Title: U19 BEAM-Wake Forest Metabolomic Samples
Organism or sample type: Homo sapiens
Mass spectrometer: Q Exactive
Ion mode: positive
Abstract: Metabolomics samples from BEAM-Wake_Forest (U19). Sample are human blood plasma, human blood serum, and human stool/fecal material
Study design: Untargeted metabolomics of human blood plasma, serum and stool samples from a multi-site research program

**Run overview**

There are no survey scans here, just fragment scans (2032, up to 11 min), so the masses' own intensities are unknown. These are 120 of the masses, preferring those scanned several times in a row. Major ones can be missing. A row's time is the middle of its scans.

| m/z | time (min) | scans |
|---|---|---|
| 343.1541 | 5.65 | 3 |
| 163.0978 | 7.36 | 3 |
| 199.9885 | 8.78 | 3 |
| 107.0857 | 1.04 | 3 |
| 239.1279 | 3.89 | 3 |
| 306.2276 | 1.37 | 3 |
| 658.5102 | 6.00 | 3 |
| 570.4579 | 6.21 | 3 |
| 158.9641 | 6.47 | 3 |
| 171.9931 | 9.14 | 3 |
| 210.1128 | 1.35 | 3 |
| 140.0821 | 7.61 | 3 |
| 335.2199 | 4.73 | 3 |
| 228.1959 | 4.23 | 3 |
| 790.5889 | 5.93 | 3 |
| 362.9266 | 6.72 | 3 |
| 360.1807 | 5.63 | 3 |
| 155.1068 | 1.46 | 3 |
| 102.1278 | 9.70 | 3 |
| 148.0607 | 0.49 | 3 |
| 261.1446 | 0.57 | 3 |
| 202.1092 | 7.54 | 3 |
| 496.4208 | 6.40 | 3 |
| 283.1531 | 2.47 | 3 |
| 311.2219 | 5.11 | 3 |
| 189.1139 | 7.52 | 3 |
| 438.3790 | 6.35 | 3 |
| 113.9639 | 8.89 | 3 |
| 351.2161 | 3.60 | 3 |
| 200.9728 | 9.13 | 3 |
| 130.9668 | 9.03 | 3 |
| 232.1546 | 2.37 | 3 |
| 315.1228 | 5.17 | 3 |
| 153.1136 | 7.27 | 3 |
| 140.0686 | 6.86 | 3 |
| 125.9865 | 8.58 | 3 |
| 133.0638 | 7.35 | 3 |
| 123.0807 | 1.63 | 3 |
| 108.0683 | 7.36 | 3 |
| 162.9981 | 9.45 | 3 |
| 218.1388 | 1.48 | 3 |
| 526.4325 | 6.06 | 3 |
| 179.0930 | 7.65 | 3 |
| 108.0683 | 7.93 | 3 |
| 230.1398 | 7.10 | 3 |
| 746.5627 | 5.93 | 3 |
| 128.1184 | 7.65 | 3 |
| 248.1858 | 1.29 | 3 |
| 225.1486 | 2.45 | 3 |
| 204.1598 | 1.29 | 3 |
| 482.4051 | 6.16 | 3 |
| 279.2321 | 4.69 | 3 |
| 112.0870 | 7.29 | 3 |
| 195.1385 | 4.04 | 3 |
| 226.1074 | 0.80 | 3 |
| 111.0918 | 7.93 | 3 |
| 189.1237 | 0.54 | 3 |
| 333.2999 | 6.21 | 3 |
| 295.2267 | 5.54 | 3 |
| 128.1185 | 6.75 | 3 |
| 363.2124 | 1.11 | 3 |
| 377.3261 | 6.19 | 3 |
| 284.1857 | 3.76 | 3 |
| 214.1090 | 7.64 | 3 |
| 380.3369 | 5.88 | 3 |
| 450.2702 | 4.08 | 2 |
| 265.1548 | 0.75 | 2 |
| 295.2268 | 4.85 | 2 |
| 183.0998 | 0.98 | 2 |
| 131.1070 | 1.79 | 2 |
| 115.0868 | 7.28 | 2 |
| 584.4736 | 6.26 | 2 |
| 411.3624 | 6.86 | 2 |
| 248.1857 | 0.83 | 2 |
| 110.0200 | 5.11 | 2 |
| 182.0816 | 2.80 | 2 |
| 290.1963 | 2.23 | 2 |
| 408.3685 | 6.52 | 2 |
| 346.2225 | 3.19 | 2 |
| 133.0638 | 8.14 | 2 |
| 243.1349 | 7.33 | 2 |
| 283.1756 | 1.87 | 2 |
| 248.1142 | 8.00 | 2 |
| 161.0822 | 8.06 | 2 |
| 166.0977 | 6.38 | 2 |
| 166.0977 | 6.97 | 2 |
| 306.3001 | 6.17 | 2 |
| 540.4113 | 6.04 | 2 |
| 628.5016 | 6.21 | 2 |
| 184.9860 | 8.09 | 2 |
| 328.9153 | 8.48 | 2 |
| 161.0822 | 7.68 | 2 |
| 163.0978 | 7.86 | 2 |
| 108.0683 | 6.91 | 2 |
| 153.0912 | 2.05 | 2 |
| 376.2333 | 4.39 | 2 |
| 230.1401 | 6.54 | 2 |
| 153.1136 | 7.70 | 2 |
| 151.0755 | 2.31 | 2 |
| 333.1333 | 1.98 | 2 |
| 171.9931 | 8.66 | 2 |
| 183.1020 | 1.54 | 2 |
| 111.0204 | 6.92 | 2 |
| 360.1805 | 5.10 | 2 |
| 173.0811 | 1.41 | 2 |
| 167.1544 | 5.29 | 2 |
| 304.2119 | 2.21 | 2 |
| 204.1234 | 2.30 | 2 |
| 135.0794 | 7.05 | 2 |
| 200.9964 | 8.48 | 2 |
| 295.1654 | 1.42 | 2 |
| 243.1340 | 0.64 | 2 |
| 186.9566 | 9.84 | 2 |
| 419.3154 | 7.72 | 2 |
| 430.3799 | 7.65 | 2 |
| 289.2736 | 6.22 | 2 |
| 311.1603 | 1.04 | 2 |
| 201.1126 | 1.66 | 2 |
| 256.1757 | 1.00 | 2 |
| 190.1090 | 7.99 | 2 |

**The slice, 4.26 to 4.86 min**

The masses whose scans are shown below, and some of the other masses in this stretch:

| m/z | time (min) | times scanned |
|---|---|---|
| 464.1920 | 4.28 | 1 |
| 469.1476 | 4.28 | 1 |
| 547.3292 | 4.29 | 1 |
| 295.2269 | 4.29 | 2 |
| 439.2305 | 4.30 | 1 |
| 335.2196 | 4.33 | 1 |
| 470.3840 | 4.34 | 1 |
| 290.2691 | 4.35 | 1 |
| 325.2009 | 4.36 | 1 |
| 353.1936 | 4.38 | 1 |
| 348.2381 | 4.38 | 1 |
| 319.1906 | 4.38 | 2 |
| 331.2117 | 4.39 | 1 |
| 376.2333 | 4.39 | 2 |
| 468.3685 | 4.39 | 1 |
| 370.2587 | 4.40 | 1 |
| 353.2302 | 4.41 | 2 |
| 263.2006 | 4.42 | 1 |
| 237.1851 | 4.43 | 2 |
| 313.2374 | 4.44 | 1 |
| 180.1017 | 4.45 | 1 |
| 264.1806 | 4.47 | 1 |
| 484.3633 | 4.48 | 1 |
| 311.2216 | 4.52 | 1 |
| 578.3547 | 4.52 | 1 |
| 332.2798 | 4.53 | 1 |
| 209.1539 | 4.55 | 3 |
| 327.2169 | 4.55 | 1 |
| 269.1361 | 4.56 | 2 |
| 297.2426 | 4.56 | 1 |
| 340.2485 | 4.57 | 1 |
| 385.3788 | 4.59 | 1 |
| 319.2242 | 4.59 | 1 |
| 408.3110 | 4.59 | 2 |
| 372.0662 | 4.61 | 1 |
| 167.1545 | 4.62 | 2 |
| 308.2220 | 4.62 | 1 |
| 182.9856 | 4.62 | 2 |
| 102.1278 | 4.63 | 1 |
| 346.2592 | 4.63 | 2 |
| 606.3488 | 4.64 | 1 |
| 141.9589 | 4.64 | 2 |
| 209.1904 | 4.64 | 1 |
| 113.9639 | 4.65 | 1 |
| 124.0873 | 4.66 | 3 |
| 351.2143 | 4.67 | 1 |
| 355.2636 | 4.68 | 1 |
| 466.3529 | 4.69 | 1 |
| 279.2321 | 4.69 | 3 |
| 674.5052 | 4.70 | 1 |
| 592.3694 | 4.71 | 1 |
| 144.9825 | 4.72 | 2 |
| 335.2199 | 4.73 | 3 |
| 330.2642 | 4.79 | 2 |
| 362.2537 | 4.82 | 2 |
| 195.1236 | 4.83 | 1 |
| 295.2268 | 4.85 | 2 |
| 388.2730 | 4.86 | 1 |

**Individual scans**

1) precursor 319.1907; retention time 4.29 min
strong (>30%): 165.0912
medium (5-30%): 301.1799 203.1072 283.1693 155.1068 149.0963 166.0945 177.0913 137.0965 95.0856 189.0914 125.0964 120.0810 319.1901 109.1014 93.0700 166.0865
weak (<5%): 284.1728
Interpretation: The ion is C19H27O4+. Estimated probability 1.00.
Peaks:
319.1901 = precursor
301.1799 = C19H25O3+ (H2O lost)
283.1693 = C19H23O2+ (2 H2O lost)
203.1072 = C13H15O2+ (C6H12O2 lost)
189.0914 = C12H13O2+ (C7H14O2 lost)
177.0913 = C11H13O2+ (C8H14O2 lost)
165.0912 = C10H13O2+ (C9H14O2 lost)
155.1068 = C9H15O2+ (C10H12O2 lost)
149.0963 = C10H13O+ (C9H14O3 lost)
137.0965 = C9H13O+ (C10H14O3 lost)
125.0964 = C8H13O+ (C11H14O3 lost)
109.1014 = C8H13+
95.0856 = C7H11+
93.0700 = C7H9+

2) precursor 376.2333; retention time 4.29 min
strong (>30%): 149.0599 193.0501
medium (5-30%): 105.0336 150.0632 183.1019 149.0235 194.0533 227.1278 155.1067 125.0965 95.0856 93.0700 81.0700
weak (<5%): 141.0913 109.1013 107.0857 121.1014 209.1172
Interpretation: Ion formula probably C18H34NO7+. This scan alone may not settle the call. Estimated probability 0.78.
Peaks:
227.1278 = C12H19O4+ (C6H15NO3 lost)
193.0501 = C10H9O4+
183.1019 = C10H15O3+ (C8H19NO4 lost)
155.1067 = C9H15O2+
149.0599 = C9H9O2+
149.0235 = C8H5O3+
141.0913 = C8H13O2+
125.0965 = C8H13O+
121.1014 = C9H13+
109.1013 = C8H13+
107.0857 = C8H11+
105.0336 = C7H5O+
95.0856 = C7H11+
93.0700 = C7H9+
81.0700 = C6H9+

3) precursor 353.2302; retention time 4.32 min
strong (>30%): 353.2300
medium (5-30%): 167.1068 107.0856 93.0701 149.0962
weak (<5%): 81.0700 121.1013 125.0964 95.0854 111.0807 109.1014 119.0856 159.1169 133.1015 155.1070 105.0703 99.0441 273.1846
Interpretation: A weak lead: FA 18:1;O3, C18H34O5, [M+Na]+. This scan alone may not settle the call. Estimated probability 0.55.
Peaks:
353.2300 = precursor
167.1068 = C10H15O2+
159.1169 = C12H15+
155.1070 = C9H15O2+ (C9H19NaO3 lost)
149.0962 = C10H13O+
133.1015 = C10H13+
125.0964 = C8H13O+
121.1013 = C9H13+
119.0856 = C9H11+
111.0807 = C7H11O+
109.1014 = C8H13+
107.0856 = C8H11+
105.0703 = C8H9+
99.0441 = C5H7O2+
95.0854 = C7H11+
93.0701 = C7H9+
81.0700 = C6H9+

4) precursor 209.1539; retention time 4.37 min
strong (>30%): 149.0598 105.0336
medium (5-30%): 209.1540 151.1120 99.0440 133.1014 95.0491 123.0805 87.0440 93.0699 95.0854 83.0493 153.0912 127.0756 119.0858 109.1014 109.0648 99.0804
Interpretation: Ion C13H21O2+, likely [M+H]+ of C13H20O2; structure open. Some main peaks are unassigned, so the spectrum may be mixed.

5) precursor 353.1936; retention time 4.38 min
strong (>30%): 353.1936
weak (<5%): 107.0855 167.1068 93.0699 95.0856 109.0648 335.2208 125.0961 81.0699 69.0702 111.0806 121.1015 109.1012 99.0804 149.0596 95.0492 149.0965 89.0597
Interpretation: Ion formula probably C17H30NaO6+. This ion alone may not settle the call. Estimated probability 0.82.
Peaks:
353.1936 = precursor
167.1068 = C10H15O2+ (C7H15NaO4 lost)
149.0965 = C10H13O+
149.0596 = C9H9O2+
125.0961 = C8H13O+
121.1015 = C9H13+
111.0806 = C7H11O+
109.1012 = C8H13+
109.0648 = C7H9O+
107.0855 = C8H11+
99.0804 = C6H11O+
95.0856 = C7H11+
95.0492 = C6H7O+
93.0699 = C7H9+
89.0597 = C4H9O2+
81.0699 = C6H9+
69.0702 = C5H9+

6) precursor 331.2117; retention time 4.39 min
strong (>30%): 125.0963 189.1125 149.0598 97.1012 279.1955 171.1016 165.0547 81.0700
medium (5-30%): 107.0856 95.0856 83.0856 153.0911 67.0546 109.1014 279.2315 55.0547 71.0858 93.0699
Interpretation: Ion C17H31O6+, likely [M+H]+ of C17H30O6; structure open. Estimated probability 0.72.
Peaks:
189.1125 = C9H17O4+ (C8H14O2 lost)
171.1016 = C9H15O3+ (C8H16O3 lost)
165.0547 = C9H9O3+
153.0911 = C9H13O2+ (C8H18O4 lost)
149.0598 = C9H9O2+
125.0963 = C8H13O+
109.1014 = C8H13+
107.0856 = C8H11+
97.1012 = C7H13+
95.0856 = C7H11+
93.0699 = C7H9+
83.0856 = C6H11+
81.0700 = C6H9+
71.0858 = C5H11+
67.0546 = C5H7+
55.0547 = C4H7+

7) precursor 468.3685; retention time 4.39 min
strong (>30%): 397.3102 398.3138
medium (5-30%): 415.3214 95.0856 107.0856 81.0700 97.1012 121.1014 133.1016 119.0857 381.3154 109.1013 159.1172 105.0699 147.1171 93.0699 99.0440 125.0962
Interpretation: [M+NH4]+ of C27H46O5, probably trihydroxycholestanoic acid, CC(CCCC(C)C1CCC2C3C(O)CC4CC(O)CCC4(C)C3CC(O)C12C)C(=O)O. Estimated probability 0.73. Class: Steroids and steroid derivatives.
Peaks:
415.3214 = C27H43O3+ (2 H2O + NH3 lost)
397.3102 = C27H41O2+
159.1172 = C12H15+
147.1171 = C11H15+
133.1016 = C10H13+
125.0962 = C8H13O+
121.1014 = C9H13+
119.0857 = C9H11+
109.1013 = C8H13+
107.0856 = C8H11+
105.0699 = C8H9+
99.0440 = C5H7O2+
97.1012 = C7H13+
95.0856 = C7H11+
93.0699 = C7H9+
81.0700 = C6H9+
Candidates for C27H46O5 [M+NH4]+, with the chance of each:
trihydroxycholestanoic acid, CC(CCCC(C)C1CCC2C3C(O)CC4CC(O)CCC4(C)C3CC(O)C12C)C(=O)O: 0.73
CC(CCCC(C)C1CC(O)C2C3C(O)CC4CC(O)CCC4(C)C3CCC12C)C(=O)O: 0.03
something else: 0.24

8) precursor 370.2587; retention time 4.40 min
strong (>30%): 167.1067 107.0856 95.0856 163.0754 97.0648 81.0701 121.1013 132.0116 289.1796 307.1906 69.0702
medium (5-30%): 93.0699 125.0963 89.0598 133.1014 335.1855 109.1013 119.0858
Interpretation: Ion C20H36NO5+, likely [M+NH4]+ of C20H32O5; structure open. Estimated probability 0.90.
Peaks:
307.1906 = C18H27O4+
289.1796 = C18H25O3+
167.1067 = C10H15O2+
163.0754 = C10H11O2+
133.1014 = C10H13+
125.0963 = C8H13O+
121.1013 = C9H13+
119.0858 = C9H11+
109.1013 = C8H13+
107.0856 = C8H11+
97.0648 = C6H9O+
95.0856 = C7H11+
93.0699 = C7H9+
81.0701 = C6H9+
69.0702 = C5H9+

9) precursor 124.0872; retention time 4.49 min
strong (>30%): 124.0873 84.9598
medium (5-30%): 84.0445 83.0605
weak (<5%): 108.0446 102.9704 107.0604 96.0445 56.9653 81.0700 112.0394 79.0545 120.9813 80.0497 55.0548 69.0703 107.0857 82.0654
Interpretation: Ion formula probably C6H10N3+. The call may need more than this one scan.

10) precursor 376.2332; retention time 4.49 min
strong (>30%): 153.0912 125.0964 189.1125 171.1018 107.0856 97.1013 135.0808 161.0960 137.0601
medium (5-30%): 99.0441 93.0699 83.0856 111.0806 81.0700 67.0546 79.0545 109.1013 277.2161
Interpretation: Ion formula probably C18H34NO7+. This scan alone may not settle the call. Estimated probability 0.78.
Peaks:
189.1125 = C9H17O4+ (C9H17NO3 lost)
171.1018 = C9H15O3+
161.0960 = C11H13O+
153.0912 = C9H13O2+
137.0601 = C8H9O2+
135.0808 = C9H11O+
125.0964 = C8H13O+
111.0806 = C7H11O+
109.1013 = C8H13+
107.0856 = C8H11+
99.0441 = C5H7O2+
97.1013 = C7H13+
93.0699 = C7H9+
83.0856 = C6H11+
81.0700 = C6H9+
79.0545 = C6H7+
67.0546 = C5H7+

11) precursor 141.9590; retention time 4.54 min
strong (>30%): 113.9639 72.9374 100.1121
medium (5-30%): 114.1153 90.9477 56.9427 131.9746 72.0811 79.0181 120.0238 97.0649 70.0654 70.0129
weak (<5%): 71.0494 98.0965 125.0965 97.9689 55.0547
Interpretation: Reads as inorganic or metal-containing ion. Estimated probability 0.80.

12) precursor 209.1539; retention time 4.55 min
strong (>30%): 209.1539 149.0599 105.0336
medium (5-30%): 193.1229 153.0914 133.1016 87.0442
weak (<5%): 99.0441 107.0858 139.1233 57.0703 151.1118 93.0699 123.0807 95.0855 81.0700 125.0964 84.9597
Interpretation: Ion formula probably C13H21O2+.

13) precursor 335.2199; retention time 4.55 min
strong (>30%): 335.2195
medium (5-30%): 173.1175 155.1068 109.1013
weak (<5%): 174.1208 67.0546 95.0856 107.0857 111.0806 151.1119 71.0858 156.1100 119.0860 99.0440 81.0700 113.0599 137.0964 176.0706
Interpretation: Ion C18H32NaO4+, likely [M+Na]+ of C18H32O4; structure open. Estimated probability 0.72.
Peaks:
335.2195 = precursor
173.1175 = C9H17O3+ (C9H15NaO lost)
155.1068 = C9H15O2+ (C9H17NaO2 lost)
151.1119 = C10H15O+ (C8H17NaO3 lost)
137.0964 = C9H13O+ (C9H19NaO3 lost)
119.0860 = C9H11+
113.0599 = C6H9O2+
111.0806 = C7H11O+
109.1013 = C8H13+
107.0857 = C8H11+
99.0440 = C5H7O2+
95.0856 = C7H11+
81.0700 = C6H9+
71.0858 = C5H11+
67.0546 = C5H7+

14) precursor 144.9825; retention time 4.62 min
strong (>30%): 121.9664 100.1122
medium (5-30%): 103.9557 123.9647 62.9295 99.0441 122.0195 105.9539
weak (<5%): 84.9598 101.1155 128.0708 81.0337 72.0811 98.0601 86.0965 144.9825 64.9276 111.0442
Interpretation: Reads as inorganic or metal-containing ion. This scan alone may not settle the call. Estimated probability 0.78.

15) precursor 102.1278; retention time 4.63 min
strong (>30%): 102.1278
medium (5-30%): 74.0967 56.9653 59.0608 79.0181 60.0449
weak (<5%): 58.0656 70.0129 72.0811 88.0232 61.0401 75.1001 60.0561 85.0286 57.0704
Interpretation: Ion C6H16N+, likely [M+H]+ of C6H15N; structure open.

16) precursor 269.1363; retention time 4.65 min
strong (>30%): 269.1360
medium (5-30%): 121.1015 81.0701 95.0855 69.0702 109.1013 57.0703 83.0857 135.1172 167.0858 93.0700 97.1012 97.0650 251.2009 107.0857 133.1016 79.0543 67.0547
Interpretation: Ion formula probably C12H22NaO5+. The call may need more than this one scan. Estimated probability 0.65.
Peaks:
269.1360 = precursor
135.1172 = C10H15+
133.1016 = C10H13+
121.1015 = C9H13+
109.1013 = C8H13+ (C4H9NaO5 lost)
107.0857 = C8H11+
97.1012 = C7H13+ (C5H9NaO5 lost)
97.0650 = C6H9O+ (C6H13NaO4 lost)
95.0855 = C7H11+ (C5H11NaO5 lost)
93.0700 = C7H9+
83.0857 = C6H11+ (C6H11NaO5 lost)
81.0701 = C6H9+ (C6H13NaO5 lost)
79.0543 = C6H7+
69.0702 = C5H9+
67.0547 = C5H7+
57.0703 = C4H9+

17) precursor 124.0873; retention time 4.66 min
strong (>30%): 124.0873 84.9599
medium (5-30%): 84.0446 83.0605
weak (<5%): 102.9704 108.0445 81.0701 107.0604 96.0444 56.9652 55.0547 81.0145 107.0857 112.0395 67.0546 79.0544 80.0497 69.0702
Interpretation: Ion formula probably C6H10N3+. The call may need more than this one scan.

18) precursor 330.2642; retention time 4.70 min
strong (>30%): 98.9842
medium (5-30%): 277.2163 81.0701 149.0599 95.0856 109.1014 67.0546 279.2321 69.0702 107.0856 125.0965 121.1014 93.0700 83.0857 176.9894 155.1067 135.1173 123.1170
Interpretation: Comes out with scan 13, and together they fit one molecule, C18H32O4, as [M+Na]+ there and [M+NH4]+ here. That would make the ion C18H36NO4+.
Peaks:
277.2163 = C18H29O2+ (2 H2O + NH3 lost)
155.1067 = C9H15O2+ (C9H21NO2 lost)
149.0599 = C9H9O2+
135.1173 = C10H15+
125.0965 = C8H13O+
123.1170 = C9H15+
121.1014 = C9H13+
109.1014 = C8H13+
107.0856 = C8H11+
95.0856 = C7H11+
93.0700 = C7H9+
83.0857 = C6H11+
81.0701 = C6H9+
69.0702 = C5H9+
67.0546 = C5H7+

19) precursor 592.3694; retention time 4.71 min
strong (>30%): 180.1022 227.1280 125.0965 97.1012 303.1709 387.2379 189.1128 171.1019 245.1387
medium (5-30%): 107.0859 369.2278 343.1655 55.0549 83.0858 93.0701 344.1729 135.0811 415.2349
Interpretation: The ion is C29H54NO11+. This scan alone may not settle the call. Estimated probability 0.98.
Peaks:
387.2379 = C20H35O7+
369.2278 = C20H33O6+
245.1387 = C12H21O5+
227.1280 = C12H19O4+
189.1128 = C9H17O4+
180.1022 = C10H14NO2+
171.1019 = C9H15O3+
135.0811 = C9H11O+
125.0965 = C8H13O+
107.0859 = C8H11+
97.1012 = C7H13+
93.0701 = C7H9+
83.0858 = C6H11+
55.0549 = C4H7+

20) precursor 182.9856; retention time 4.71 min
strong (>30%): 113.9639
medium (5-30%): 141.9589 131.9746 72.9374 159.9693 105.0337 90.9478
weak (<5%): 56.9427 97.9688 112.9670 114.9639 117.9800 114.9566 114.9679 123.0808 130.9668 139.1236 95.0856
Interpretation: Reads as inorganic or metal-containing ion. Estimated probability 0.80.

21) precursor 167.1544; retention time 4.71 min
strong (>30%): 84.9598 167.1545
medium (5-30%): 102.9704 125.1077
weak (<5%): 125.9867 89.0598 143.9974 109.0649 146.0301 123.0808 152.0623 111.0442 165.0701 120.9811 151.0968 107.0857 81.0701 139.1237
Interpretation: Ion formula probably C10H19N2+. The call may need more than this one scan. Some main peaks are unassigned, so the spectrum may be mixed.

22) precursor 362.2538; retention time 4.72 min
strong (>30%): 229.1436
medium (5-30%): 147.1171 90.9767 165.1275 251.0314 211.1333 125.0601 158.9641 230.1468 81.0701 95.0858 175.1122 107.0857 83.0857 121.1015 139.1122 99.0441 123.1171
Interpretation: Ion C18H36NO6+, likely [M+NH4]+ of C18H32O6; structure open. This scan alone may not settle the call. Estimated probability 0.84.
Peaks:
229.1436 = C12H21O4+ (C6H15NO2 lost)
175.1122 = C12H15O+
165.1275 = C11H17O+
147.1171 = C11H15+
139.1122 = C9H15O+
125.0601 = C7H9O2+
123.1171 = C9H15+
121.1015 = C9H13+
107.0857 = C8H11+
99.0441 = C5H7O2+
95.0858 = C7H11+
83.0857 = C6H11+
81.0701 = C6H9+

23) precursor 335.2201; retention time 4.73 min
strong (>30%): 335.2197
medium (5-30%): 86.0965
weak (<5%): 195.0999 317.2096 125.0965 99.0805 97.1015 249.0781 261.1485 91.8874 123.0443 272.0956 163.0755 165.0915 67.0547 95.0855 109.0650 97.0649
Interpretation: Neutral losses: H2O to 317.2096. Small ions: 125.0965 C8H13O+, 123.0443 C7H7O2+, 109.0650 C7H9O+, 99.0805 C6H11O+, 97.1015 C7H13+, 97.0649 C6H9O+, 95.0855 C7H11+, 86.0965 C5H12N+, 67.0547 C5H7+. Often a marker: 86.0965 (leucine or isoleucine immonium); isomers are possible.

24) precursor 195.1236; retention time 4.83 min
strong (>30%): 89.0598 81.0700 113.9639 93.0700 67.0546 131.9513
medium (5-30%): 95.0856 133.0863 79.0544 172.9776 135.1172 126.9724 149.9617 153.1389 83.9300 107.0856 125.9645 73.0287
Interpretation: Small ions: 133.0863 C6H13O3+, 89.0598 C4H9O2+. Often a marker: 133.0863 (polyethylene glycol unit), 89.0598 (polyethylene glycol unit); isomers are possible.

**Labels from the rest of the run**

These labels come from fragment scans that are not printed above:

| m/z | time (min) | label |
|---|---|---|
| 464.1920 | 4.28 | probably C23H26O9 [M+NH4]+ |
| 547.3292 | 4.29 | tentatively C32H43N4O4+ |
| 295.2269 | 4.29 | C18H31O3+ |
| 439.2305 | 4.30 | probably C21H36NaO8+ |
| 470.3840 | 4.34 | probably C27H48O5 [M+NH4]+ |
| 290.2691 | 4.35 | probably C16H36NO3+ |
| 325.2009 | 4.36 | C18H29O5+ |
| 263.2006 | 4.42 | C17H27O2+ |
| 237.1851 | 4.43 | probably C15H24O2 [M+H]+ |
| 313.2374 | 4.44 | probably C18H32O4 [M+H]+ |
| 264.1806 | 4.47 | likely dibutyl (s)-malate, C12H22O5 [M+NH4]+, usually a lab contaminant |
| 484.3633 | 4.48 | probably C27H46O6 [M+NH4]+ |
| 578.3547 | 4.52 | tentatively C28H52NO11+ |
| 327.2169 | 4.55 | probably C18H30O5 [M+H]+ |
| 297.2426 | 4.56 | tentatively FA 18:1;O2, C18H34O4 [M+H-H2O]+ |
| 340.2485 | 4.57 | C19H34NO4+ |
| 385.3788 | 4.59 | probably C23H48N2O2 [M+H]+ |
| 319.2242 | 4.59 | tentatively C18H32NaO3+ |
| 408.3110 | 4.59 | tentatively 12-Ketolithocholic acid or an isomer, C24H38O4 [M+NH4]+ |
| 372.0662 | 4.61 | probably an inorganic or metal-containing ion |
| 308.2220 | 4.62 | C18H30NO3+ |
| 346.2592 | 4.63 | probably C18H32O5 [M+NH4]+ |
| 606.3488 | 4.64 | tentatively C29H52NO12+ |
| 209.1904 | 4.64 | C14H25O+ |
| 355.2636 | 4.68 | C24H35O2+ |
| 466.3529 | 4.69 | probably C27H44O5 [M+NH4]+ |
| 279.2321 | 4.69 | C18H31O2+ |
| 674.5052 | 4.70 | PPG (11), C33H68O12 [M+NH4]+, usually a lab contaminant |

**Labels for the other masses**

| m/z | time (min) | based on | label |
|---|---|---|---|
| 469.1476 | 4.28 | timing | probably [M+Na]+ of the molecule that gives 464.1920 (C23H26O9) |
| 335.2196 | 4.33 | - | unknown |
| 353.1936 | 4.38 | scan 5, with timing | probably [M+Na]+ of the molecule that gives 331.2117 (C17H30O6) |
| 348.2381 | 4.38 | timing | probably [M+NH4]+ of the molecule that gives 331.2117 (C17H30O6) |
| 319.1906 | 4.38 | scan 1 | C19H27O4+ |
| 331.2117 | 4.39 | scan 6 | probably C17H30O6 [M+H]+ |
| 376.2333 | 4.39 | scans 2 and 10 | tentatively C18H34NO7+ |
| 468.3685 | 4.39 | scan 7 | likely trihydroxycholestanoic acid, C27H46O5 [M+NH4]+ |
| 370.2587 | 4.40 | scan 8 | probably C20H32O5 [M+NH4]+ |
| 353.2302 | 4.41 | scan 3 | tentatively FA 18:1;O3, C18H34O5 [M+Na]+ |
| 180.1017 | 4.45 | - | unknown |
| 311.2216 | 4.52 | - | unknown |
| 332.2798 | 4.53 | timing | probably [M+NH4]+ of the molecule that gives 297.2426 (tentatively FA 18:1;O2) |
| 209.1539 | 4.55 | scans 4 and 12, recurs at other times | probably C13H20O2 [M+H]+ (the spectrum may be mixed) (perhaps background, or a peak's tail) |
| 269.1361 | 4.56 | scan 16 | tentatively C12H22NaO5+ |
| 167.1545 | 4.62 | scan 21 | tentatively C10H19N2+ (the spectrum may be mixed) |
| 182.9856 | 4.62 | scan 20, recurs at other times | probably an inorganic or metal-containing ion (perhaps background, or a peak's tail) |
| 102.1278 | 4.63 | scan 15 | probably C6H15N [M+H]+ |
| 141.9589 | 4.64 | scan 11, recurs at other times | probably an inorganic or metal-containing ion (perhaps background, or a peak's tail) |
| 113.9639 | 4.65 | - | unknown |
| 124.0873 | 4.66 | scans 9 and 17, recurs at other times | tentatively C6H10N3+ (perhaps background, or a peak's tail) |
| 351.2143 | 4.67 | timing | probably [M+Na]+ of the molecule that gives 346.2592 (C18H32O5) |
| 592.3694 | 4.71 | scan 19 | probably C29H54NO11+ |
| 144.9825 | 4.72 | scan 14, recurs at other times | probably an inorganic or metal-containing ion (perhaps background, or a peak's tail) |
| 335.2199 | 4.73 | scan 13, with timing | probably [M+Na]+ of the molecule that gives 330.2642 (C18H32O4) |
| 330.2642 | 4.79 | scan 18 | probably C18H32O4 [M+NH4]+ |
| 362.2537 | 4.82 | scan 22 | probably C18H32O6 [M+NH4]+ |
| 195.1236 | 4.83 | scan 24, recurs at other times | unknown (perhaps background, or a peak's tail) |
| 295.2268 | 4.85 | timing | probably [M+H-H2O]+ of the molecule that gives 330.2642 (C18H32O4) |
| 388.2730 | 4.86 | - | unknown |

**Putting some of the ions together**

- At 4.28 min, 2 masses probably come from one molecule, C23H26O9: 464.1920 [M+NH4]+ and 469.1476 [M+Na]+.
- At 4.39 min, 3 masses probably come from one molecule, C17H30O6: 331.2117 [M+H]+, 353.1936 [M+Na]+ and 348.2381 [M+NH4]+.
- At 4.56 min, 2 masses probably come from one molecule, tentatively FA 18:1;O2 (C18H34O4): 297.2426 [M+H-H2O]+ and 332.2798 [M+NH4]+.
- At 4.63 min, 2 masses probably come from one molecule, C18H32O5: 346.2592 [M+NH4]+ and 351.2143 [M+Na]+.
- At 4.79 min, 3 masses probably come from one molecule, C18H32O4: 330.2642 [M+NH4]+, 335.2199 [M+Na]+ and 295.2268 [M+H-H2O]+.